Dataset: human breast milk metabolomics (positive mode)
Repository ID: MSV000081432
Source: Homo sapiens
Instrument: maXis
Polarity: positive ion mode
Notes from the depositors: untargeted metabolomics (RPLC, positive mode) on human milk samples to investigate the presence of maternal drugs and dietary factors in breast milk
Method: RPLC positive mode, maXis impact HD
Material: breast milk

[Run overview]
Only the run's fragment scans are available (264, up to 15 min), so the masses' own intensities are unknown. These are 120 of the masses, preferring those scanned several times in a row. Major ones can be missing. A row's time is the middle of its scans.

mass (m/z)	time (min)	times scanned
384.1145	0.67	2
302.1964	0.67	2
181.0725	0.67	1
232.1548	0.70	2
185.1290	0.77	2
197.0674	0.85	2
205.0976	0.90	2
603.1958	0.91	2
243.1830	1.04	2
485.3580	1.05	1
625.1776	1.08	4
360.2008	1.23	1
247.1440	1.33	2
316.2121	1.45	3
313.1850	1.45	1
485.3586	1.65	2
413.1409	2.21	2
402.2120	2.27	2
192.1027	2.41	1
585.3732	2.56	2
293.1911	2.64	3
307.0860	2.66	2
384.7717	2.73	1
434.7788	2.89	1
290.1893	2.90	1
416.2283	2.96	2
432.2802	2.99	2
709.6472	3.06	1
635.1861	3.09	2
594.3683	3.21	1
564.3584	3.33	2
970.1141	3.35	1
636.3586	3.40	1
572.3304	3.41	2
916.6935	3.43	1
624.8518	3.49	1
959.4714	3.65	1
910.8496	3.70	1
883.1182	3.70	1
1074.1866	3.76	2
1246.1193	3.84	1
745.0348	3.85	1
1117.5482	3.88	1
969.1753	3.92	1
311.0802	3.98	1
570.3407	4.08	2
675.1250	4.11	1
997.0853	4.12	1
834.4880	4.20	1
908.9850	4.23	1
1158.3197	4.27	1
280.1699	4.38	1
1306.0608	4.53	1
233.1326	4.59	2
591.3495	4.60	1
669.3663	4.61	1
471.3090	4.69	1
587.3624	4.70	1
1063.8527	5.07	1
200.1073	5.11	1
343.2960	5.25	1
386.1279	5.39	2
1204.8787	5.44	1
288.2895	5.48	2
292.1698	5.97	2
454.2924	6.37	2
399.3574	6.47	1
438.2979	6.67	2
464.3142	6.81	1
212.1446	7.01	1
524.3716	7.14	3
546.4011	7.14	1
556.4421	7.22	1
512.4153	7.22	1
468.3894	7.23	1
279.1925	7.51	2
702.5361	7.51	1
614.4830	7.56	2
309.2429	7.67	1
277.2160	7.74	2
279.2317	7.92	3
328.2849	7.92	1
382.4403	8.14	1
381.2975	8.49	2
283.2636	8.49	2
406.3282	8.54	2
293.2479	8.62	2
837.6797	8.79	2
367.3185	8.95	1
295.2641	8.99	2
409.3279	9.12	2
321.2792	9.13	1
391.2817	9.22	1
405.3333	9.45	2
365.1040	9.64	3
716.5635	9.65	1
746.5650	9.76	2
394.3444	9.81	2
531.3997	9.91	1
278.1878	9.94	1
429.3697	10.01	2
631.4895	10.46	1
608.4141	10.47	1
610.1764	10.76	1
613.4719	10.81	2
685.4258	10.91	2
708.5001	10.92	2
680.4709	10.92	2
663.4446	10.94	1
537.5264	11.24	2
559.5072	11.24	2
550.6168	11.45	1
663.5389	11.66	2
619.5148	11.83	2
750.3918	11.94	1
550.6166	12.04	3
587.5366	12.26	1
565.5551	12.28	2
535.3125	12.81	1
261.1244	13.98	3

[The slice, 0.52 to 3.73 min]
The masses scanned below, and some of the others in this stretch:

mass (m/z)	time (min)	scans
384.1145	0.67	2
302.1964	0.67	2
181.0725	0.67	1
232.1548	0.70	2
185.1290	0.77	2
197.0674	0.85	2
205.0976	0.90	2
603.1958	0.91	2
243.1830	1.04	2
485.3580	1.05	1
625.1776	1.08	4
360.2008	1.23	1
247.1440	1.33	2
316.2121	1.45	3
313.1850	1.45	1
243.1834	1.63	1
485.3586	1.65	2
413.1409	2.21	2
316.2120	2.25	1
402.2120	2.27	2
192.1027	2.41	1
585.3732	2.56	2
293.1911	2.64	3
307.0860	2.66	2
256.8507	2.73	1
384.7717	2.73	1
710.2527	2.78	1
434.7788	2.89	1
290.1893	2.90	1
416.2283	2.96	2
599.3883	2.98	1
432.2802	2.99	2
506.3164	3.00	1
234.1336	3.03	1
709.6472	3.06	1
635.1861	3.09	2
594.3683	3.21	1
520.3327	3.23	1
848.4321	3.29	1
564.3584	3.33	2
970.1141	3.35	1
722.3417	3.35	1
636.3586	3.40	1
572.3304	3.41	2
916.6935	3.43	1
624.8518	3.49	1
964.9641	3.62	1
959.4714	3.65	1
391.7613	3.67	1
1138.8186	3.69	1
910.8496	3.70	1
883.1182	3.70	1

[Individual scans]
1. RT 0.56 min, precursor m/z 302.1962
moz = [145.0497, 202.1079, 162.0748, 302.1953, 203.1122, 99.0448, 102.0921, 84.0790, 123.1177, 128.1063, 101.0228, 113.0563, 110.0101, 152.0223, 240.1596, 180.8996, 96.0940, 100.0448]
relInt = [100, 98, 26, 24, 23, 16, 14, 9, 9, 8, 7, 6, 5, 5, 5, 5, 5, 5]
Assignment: Ion formula probably C15H28NO5+. (p = 0.55).
Ranked candidates for C15H27NO5 [M+H]+:
  CC1(C)CC(O)CC(C)(C)N1CCOC(=O)CCC(=O)O (15%)
  CC1(C)CC(O)CC(C)(C)N1CCOC(=O)CCOC=O (8%)
  something else (77%)
Peak formulas, by exact mass:
  99.0448 C5H7O2+
  101.0228 C4H5O3+
  102.0921 C5H12NO+
  110.0101 CH4NO5+
  123.1177 C9H15+
  128.1063 C7H14NO+
  145.0497 C6H9O4+
  162.0748 C6H12NO4+
  202.1079 C9H16NO4+
  240.1596 C13H22NO3+ (loss of C2H6O2)
  302.1953 C15H28NO5+ precursor

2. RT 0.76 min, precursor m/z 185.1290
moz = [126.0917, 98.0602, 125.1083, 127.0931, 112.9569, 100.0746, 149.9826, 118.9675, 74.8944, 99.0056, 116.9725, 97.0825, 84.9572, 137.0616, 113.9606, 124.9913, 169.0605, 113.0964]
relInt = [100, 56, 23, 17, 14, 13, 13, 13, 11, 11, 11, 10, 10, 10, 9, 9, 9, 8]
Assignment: Tentatively N-[3-(2-oxopyrrolidin-1-yl)propyl]acetamide, CC(=O)NCCCN1CCCC1=O (C9H16N2O2, [M+H]+). (p = 0.57).
Ranked candidates for C9H16N2O2 [M+H]+:
  N-[3-(2-oxopyrrolidin-1-yl)propyl]acetamide, CC(=O)NCCCN1CCCC1=O (57%)
  something else (43%)
Peak formulas, by exact mass:
  98.0602 C5H8NO+ (loss of C4H9NO)
  100.0746 C5H10NO+ (loss of C4H7NO)
  113.0964 C7H13O+ (loss of C2H4N2O)
  125.1083 C7H13N2+ (loss of C2H4O2)
  126.0917 C7H12NO+ (loss of C2H5NO)

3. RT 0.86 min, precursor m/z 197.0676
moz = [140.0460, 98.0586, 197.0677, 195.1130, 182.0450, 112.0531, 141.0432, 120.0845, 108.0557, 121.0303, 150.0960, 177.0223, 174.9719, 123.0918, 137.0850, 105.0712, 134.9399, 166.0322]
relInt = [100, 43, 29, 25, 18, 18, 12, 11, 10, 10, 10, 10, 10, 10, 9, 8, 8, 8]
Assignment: Tentatively 1,7-dimethyluric acid, Cn1c(=O)[nH]c2[nH]c(=O)n(C)c2c1=O (C7H8N4O3, [M+H]+). (p = 0.58).
Ranked candidates for C7H8N4O3 [M+H]+:
  1,7-dimethyluric acid, Cn1c(=O)[nH]c2[nH]c(=O)n(C)c2c1=O (58%)
  1,9-dimethyluric acid, Cn1c(=O)[nH]c2c([nH]c(=O)n2C)c1=O (19%)
  something else (23%)
Peak formulas, by exact mass:
  108.0557 C5H6N3+ (loss of C2H3NO3)
  140.0460 C5H6N3O2+ (loss of C2H3NO)
  197.0677 C7H9N4O3+ precursor

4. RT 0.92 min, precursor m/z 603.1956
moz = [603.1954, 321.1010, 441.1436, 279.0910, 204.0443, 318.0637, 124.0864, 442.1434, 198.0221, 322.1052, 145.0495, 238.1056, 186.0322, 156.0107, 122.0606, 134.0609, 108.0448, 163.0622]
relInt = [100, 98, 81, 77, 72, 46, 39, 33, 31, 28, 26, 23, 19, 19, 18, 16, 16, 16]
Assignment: [M+H]+ of C24H34N4O12S; a weak lead is Cc1cc(C)nc(NS(=O)(=O)c2ccc(NC3OC(CO)C(OC4OC(CO)C(O)C(O)C4O)C(O)C3O)cc2)n1 or something close to it. (p = 0.62). Class: Benzene and substituted derivatives.
Peak formulas, by exact mass:
  108.0448 C6H6NO+
  122.0606 C7H8NO+
  124.0864 C6H10N3+
  134.0609 C8H8NO+
  145.0495 C6H9O4+
  156.0107 C6H6NO2S+
  163.0622 C7H7N4O+
  198.0221 C8H8NO3S+
  279.0910 C12H15N4O2S+
  603.1954 C24H35N4O12S+ precursor

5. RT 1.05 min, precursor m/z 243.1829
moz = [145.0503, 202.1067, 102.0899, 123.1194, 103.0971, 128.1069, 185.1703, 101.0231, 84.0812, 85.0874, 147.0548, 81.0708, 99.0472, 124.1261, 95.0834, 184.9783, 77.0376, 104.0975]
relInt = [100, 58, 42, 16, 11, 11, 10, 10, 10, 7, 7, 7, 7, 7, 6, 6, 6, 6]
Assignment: Fragments with one fitting formula: 103.0971 C3H11N4+, 84.0812 C5H10N+, 81.0708 C6H9+.

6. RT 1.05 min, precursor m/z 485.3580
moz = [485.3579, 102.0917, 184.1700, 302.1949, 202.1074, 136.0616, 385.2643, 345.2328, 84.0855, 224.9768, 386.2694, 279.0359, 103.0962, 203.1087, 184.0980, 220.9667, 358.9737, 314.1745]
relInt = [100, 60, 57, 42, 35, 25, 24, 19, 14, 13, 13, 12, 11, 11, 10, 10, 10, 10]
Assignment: Ion formula probably C26H49N2O6+. (p = 0.54).
Ranked candidates for C26H48N2O6 [M+H]+:
  CC1(C)CC(OC(=O)CCC(=O)OC2CC(C)(C)N(CCO)C(C)(C)C2)CC(C)(C)N1CCO (20%)
  CCON1C(C)(C)CC(OC(=O)CCC(=O)OC2CC(C)(C)N(OCC)C(C)(C)C2)CC1(C)C (10%)
  CC(O)N1C(C)(C)CC(OC(=O)CCC(=O)OC2CC(C)(C)N(C(C)O)C(C)(C)C2)CC1(C)C (7%)
  something else (63%)
Peak formulas, by exact mass:
  102.0917 C5H12NO+
  136.0616 C4H10NO4+
  184.0980 C9H14NO3+
  184.1700 C11H22NO+
  202.1074 C9H16NO4+
  302.1949 C15H28NO5+
  386.2694 C24H36NO3+
  485.3579 C26H49N2O6+ precursor

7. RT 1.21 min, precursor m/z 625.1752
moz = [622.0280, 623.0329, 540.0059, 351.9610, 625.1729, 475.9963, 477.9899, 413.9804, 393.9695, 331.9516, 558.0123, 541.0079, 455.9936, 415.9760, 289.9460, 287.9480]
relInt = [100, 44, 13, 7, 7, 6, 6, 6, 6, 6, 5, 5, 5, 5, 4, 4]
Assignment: The ion is C28H33O16+. Some main peaks are unassigned, so the spectrum may be mixed.

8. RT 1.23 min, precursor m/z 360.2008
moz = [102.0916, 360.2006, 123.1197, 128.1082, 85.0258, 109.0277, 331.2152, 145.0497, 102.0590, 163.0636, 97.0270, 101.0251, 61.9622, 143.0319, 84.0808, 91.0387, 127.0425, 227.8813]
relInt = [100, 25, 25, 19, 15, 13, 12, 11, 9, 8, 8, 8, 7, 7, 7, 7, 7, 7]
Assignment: Fragments with one fitting formula: 91.0387 C3H7O3+, 84.0808 C5H10N+.

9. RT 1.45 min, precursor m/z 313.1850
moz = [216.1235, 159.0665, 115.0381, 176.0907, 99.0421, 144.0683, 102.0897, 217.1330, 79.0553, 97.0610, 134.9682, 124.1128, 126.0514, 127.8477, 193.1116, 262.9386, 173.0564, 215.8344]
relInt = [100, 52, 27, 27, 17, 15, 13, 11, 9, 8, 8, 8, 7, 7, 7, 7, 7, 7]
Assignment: Fragments with one fitting formula: 124.1128 C8H14N+, 79.0553 C6H7+.

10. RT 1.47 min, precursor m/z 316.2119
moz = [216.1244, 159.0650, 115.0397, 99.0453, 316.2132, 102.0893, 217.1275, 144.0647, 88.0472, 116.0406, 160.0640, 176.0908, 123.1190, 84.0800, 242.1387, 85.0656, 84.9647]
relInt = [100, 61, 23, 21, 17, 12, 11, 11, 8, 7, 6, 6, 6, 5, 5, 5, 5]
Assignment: Tentatively COC(=O)CCC(=O)OCCN1C(C)(C)CC(O)CC1(C)C (C16H29NO5, [M+H]+). (p = 0.60).
Ranked candidates for C16H29NO5 [M+H]+:
  COC(=O)CCC(=O)OCCN1C(C)(C)CC(O)CC1(C)C (60%)
  C=C(CC(=O)OC)OOCCN1C(C)(C)CC(O)CC1(C)C (6%)
  COC(=O)CCC(=O)OCCN1C(C)(C)CCC(O)C1(C)C (3%)
  something else (31%)
Peak formulas, by exact mass:
  84.0800 C5H10N+
  85.0656 C5H9O+
  99.0453 C5H7O2+
  115.0397 C5H7O3+
  144.0647 C6H10NO3+
  159.0650 C7H11O4+
  176.0908 C7H14NO4+
  216.1244 C10H18NO4+
  242.1387 C12H20NO4+ (loss of C4H10O)
  316.2132 C16H30NO5+ precursor

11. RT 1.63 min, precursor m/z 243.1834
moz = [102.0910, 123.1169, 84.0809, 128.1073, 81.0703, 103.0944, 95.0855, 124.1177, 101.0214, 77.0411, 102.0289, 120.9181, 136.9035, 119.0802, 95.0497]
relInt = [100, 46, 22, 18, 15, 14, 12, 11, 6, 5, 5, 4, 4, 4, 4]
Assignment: Fragments with one fitting formula: 84.0809 C5H10N+, 81.0703 C6H9+. Commonly read as 84.0809 (lysine or pipecolate immonium), though other structures fit.

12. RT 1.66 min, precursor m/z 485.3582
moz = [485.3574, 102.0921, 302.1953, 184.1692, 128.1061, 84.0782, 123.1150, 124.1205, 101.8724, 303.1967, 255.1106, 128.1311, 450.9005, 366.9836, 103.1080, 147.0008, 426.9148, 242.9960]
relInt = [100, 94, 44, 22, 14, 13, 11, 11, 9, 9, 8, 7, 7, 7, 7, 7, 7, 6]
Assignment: Ion formula probably C26H49N2O6+. (p = 0.74).
Ranked candidates for C26H48N2O6 [M+H]+:
  CC1(C)CC(OC(=O)CCC(=O)OC2CC(C)(C)N(CCO)C(C)(C)C2)CC(C)(C)N1CCO (23%)
  CCON1C(C)(C)CC(OC(=O)CCC(=O)OC2CC(C)(C)N(OCC)C(C)(C)C2)CC1(C)C (16%)
  CC(O)N1C(C)(C)CC(OC(=O)CCC(=O)OC2CC(C)(C)N(C(C)O)C(C)(C)C2)CC1(C)C (11%)
  something else (50%)
Peak formulas, by exact mass:
  102.0921 C5H12NO+
  128.1061 C7H14NO+
  184.1692 C11H22NO+
  302.1953 C15H28NO5+
  485.3574 C26H49N2O6+ precursor

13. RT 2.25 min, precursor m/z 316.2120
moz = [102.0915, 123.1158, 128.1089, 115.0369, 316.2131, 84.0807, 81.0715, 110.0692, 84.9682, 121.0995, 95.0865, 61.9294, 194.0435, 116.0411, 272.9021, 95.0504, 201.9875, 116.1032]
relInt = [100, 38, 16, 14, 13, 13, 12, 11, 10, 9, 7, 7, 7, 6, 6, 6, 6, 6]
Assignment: Likely formula C16H29NO5 ([M+H]+, ion C16H30NO5+). This scan alone may not settle the call. (p = 0.85).
Ranked candidates for C16H29NO5 [M+H]+:
  COC(=O)CCC(=O)OCCN1C(C)(C)CC(O)CC1(C)C (9%)
  CC1(C)CC(OC(=O)CCCC(=O)O)CC(C)(C)N1CCO (in silico) (3%)
  something else (88%)
Peak formulas, by exact mass:
  81.0715 C6H9+
  84.0807 C5H10N+
  95.0504 C6H7O+
  95.0865 C7H11+
  102.0915 C5H12NO+
  123.1158 C9H15+
  128.1089 C7H14NO+
  316.2131 C16H30NO5+ precursor

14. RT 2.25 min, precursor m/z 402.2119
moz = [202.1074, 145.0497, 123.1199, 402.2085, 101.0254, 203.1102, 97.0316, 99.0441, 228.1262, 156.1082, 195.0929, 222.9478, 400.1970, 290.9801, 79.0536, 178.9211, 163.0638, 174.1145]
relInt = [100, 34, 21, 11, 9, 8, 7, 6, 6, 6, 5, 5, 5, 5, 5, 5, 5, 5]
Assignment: Likely formula C19H31NO8 ([M+H]+, ion C19H32NO8+). This scan alone may not settle the call. (p = 0.92).
Ranked candidates for C19H31NO8 [M+H]+:
  CC1(C)CC(OC(=O)CCC(=O)O)CC(C)(C)N1CCOC(=O)CCC(=O)O (in silico) (20%)
  something else (80%)
Peak formulas, by exact mass:
  79.0536 C6H7+
  99.0441 C5H7O2+
  145.0497 C6H9O4+
  174.1145 C8H16NO3+
  202.1074 C9H16NO4+
  402.2085 C19H32NO8+ precursor

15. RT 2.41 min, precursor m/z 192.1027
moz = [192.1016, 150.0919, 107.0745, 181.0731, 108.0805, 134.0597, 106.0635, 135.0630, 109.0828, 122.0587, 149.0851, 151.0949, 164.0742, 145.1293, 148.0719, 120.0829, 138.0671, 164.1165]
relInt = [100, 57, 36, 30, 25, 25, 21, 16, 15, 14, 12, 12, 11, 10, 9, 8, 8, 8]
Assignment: The ion is C11H14NO2+. This scan alone may not settle the call.

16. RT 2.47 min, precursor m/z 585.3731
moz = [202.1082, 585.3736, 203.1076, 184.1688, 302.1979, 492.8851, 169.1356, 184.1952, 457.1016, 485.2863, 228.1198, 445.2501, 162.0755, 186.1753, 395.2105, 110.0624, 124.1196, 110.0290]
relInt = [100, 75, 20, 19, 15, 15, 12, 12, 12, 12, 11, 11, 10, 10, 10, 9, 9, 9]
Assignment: Ion formula probably C30H53N2O9+. This scan alone may not settle the call. (p = 0.70).
Peak formulas, by exact mass:
  162.0755 C6H12NO4+
  169.1356 C9H17N2O+
  184.1688 C11H22NO+
  202.1082 C9H16NO4+
  203.1076 C13H15O2+
  302.1979 C15H28NO5+
  395.2105 C21H31O7+
  585.3736 C30H53N2O9+ precursor

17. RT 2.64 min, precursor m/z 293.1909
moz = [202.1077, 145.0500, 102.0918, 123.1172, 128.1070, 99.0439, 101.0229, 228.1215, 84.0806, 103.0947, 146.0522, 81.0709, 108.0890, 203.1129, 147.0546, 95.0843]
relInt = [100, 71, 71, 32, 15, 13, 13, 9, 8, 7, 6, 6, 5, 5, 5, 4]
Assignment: Fragments with one fitting formula: 84.0806 C5H10N+, 81.0709 C6H9+.

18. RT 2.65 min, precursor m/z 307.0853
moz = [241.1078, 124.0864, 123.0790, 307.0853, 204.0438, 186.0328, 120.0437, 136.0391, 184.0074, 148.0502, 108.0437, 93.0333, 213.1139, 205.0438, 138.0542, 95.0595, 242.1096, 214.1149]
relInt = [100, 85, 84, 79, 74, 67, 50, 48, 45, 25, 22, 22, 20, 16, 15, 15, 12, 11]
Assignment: [M+H]+ of C13H14N4O3S, probably Cc1cc(C)nc(NS(=O)(=O)c2ccc(NC=O)cc2)n1. (p = 0.71). Class: Benzene and substituted derivatives.
Ranked candidates for C13H14N4O3S [M+H]+:
  Cc1cc(C)nc(NS(=O)(=O)c2ccc(NC=O)cc2)n1 (71%)
  something else (29%)
Peak formulas, by exact mass:
  93.0333 C6H5O+
  95.0595 C5H7N2+
  108.0437 C6H6NO+
  120.0437 C7H6NO+
  124.0864 C6H10N3+
  136.0391 C7H6NO2+
  138.0542 C7H8NO2+
  148.0502 C7H6N3O+
  184.0074 C7H6NO3S+
  186.0328 C6H8N3O2S+
  204.0438 C6H10N3O3S+
  205.0438 C10H9N2OS+
  213.1139 C12H13N4+ (loss of CH2O3S)
  241.1078 C13H13N4O+ (loss of H2O2S)
  307.0853 C13H15N4O3S+ precursor

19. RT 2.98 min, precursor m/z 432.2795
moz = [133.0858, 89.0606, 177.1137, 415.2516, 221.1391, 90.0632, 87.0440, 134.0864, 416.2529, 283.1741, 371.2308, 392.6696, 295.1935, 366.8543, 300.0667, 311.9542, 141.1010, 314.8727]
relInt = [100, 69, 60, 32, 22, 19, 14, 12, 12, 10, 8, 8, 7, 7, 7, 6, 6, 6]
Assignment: [M+NH4]+ of C18H38O10, probably Nonaethylene glycol, OCCOCCOCCOCCOCCOCCOCCOCCOCCO. (p = 0.74). Class: Organooxygen compounds.
Ranked candidates for C18H38O10 [M+NH4]+:
  Nonaethylene glycol, OCCOCCOCCOCCOCCOCCOCCOCCOCCO (74%)
  something else (26%)
Peak formulas, by exact mass:
  87.0440 C4H7O2+
  89.0606 C4H9O2+
  133.0858 C6H13O3+
  177.1137 C8H17O4+
  221.1391 C10H21O5+
  283.1741 C12H27O7+
  371.2308 C16H35O9+ (loss of C2H7NO)
  415.2516 C18H39O10+ (loss of NH3)

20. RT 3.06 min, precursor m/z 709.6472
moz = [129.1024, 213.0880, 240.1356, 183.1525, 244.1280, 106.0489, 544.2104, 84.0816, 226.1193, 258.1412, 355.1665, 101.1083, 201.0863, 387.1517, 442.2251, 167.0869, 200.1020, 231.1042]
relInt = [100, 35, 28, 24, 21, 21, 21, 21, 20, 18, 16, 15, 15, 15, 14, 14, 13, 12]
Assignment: Fragments with one fitting formula: 106.0489 C3H8NO3+, 101.1083 C5H13N2+, 84.0816 C5H10N+. Commonly read as 84.0816 (lysine or pipecolate immonium), though other structures fit.

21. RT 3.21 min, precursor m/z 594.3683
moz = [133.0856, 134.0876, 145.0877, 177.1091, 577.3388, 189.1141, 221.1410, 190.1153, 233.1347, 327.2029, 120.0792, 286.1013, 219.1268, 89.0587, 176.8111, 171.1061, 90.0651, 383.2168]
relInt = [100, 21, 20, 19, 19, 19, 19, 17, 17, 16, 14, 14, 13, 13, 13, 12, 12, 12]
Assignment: Precursor loses NH3 to 577.3388. Fragments with one fitting formula: 89.0587 C4H9O2+.

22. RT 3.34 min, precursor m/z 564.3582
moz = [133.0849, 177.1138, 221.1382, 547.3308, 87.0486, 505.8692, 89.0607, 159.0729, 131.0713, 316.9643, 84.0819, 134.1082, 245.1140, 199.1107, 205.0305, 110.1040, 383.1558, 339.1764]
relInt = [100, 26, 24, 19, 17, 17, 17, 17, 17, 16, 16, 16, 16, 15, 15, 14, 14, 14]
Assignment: [M+NH4]+ of C24H50O13, probably dodecaethylene glycol, OCCOCCOCCOCCOCCOCCOCCOCCOCCOCCOCCOCCO.

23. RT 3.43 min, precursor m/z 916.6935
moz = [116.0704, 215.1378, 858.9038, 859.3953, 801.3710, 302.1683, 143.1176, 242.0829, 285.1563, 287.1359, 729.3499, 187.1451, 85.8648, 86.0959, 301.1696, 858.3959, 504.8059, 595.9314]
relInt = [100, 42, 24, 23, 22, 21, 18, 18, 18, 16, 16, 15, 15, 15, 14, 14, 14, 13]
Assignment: Fragments with one fitting formula: 116.0704 C5H10NO2+, 86.0959 C5H12N+.

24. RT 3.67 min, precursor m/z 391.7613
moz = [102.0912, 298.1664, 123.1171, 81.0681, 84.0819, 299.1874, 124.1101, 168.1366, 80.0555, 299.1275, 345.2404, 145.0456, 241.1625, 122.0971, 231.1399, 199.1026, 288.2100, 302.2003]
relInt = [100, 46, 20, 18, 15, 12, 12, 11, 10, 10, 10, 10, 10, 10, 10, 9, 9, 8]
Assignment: Fragments with one fitting formula: 122.0971 C8H12N+, 84.0819 C5H10N+. Commonly read as 84.0819 (lysine or pipecolate immonium), though other structures fit.

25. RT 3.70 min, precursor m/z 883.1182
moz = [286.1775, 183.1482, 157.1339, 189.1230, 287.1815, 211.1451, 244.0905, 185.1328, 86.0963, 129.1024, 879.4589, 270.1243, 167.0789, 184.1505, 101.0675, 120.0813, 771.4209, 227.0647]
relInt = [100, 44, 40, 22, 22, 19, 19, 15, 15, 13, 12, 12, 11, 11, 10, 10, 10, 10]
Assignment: Fragments with one fitting formula: 120.0813 C8H10N+, 86.0963 C5H12N+.

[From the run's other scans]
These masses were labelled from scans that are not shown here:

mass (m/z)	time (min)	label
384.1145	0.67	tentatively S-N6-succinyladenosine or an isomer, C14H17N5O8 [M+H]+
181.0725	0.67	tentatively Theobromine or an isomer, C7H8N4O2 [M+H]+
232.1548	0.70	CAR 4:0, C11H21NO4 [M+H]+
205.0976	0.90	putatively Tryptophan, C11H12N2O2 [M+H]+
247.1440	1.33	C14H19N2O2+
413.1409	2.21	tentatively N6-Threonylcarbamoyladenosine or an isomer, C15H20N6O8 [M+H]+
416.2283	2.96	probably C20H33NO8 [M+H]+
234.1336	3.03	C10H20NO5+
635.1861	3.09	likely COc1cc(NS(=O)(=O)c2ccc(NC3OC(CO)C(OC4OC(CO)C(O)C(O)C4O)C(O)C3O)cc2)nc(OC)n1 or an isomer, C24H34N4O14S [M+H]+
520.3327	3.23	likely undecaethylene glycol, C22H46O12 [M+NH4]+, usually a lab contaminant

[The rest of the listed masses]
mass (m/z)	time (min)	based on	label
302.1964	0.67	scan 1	tentatively C15H28NO5+
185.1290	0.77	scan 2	tentatively N-[3-(2-oxopyrrolidin-1-yl)propyl]acetamide, C9H16N2O2 [M+H]+
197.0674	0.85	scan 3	tentatively 1,7-dimethyluric acid, C7H8N4O3 [M+H]+
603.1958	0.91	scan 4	tentatively Cc1cc(C)nc(NS(=O)(=O)c2ccc(NC3OC(CO)C(OC4OC(CO)C(O)C(O)C4O)C(O)C3O)cc2)n1 or an isomer, C24H34N4O12S [M+H]+
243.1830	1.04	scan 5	no label
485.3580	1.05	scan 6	tentatively C26H49N2O6+
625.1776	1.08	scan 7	probably C28H33O16+ (the spectrum may be mixed)
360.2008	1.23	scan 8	no label
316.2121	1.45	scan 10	tentatively COC(=O)CCC(=O)OCCN1C(C)(C)CC(O)CC1(C)C, C16H29NO5 [M+H]+, usually a lab contaminant
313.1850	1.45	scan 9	no label
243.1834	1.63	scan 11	no label
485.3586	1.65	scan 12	tentatively C26H49N2O6+
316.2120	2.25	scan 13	probably C16H29NO5 [M+H]+
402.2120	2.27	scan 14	probably C19H31NO8 [M+H]+
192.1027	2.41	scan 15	probably C11H14NO2+
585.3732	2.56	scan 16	tentatively C30H53N2O9+
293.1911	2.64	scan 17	no label
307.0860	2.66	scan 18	likely Cc1cc(C)nc(NS(=O)(=O)c2ccc(NC=O)cc2)n1, C13H14N4O3S [M+H]+
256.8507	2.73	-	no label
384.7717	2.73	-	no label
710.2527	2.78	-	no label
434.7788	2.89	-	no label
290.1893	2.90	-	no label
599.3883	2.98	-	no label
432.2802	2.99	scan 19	likely Nonaethylene glycol, C18H38O10 [M+NH4]+, usually a lab contaminant
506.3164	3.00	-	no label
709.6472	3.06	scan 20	no label
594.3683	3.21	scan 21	no label
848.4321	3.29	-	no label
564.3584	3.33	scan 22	likely dodecaethylene glycol, C24H50O13 [M+NH4]+, usually a lab contaminant
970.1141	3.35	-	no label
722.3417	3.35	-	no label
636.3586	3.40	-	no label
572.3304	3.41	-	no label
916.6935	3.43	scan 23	no label
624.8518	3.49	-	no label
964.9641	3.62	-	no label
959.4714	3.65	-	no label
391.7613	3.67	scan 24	no label
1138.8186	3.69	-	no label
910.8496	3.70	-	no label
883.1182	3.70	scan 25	no label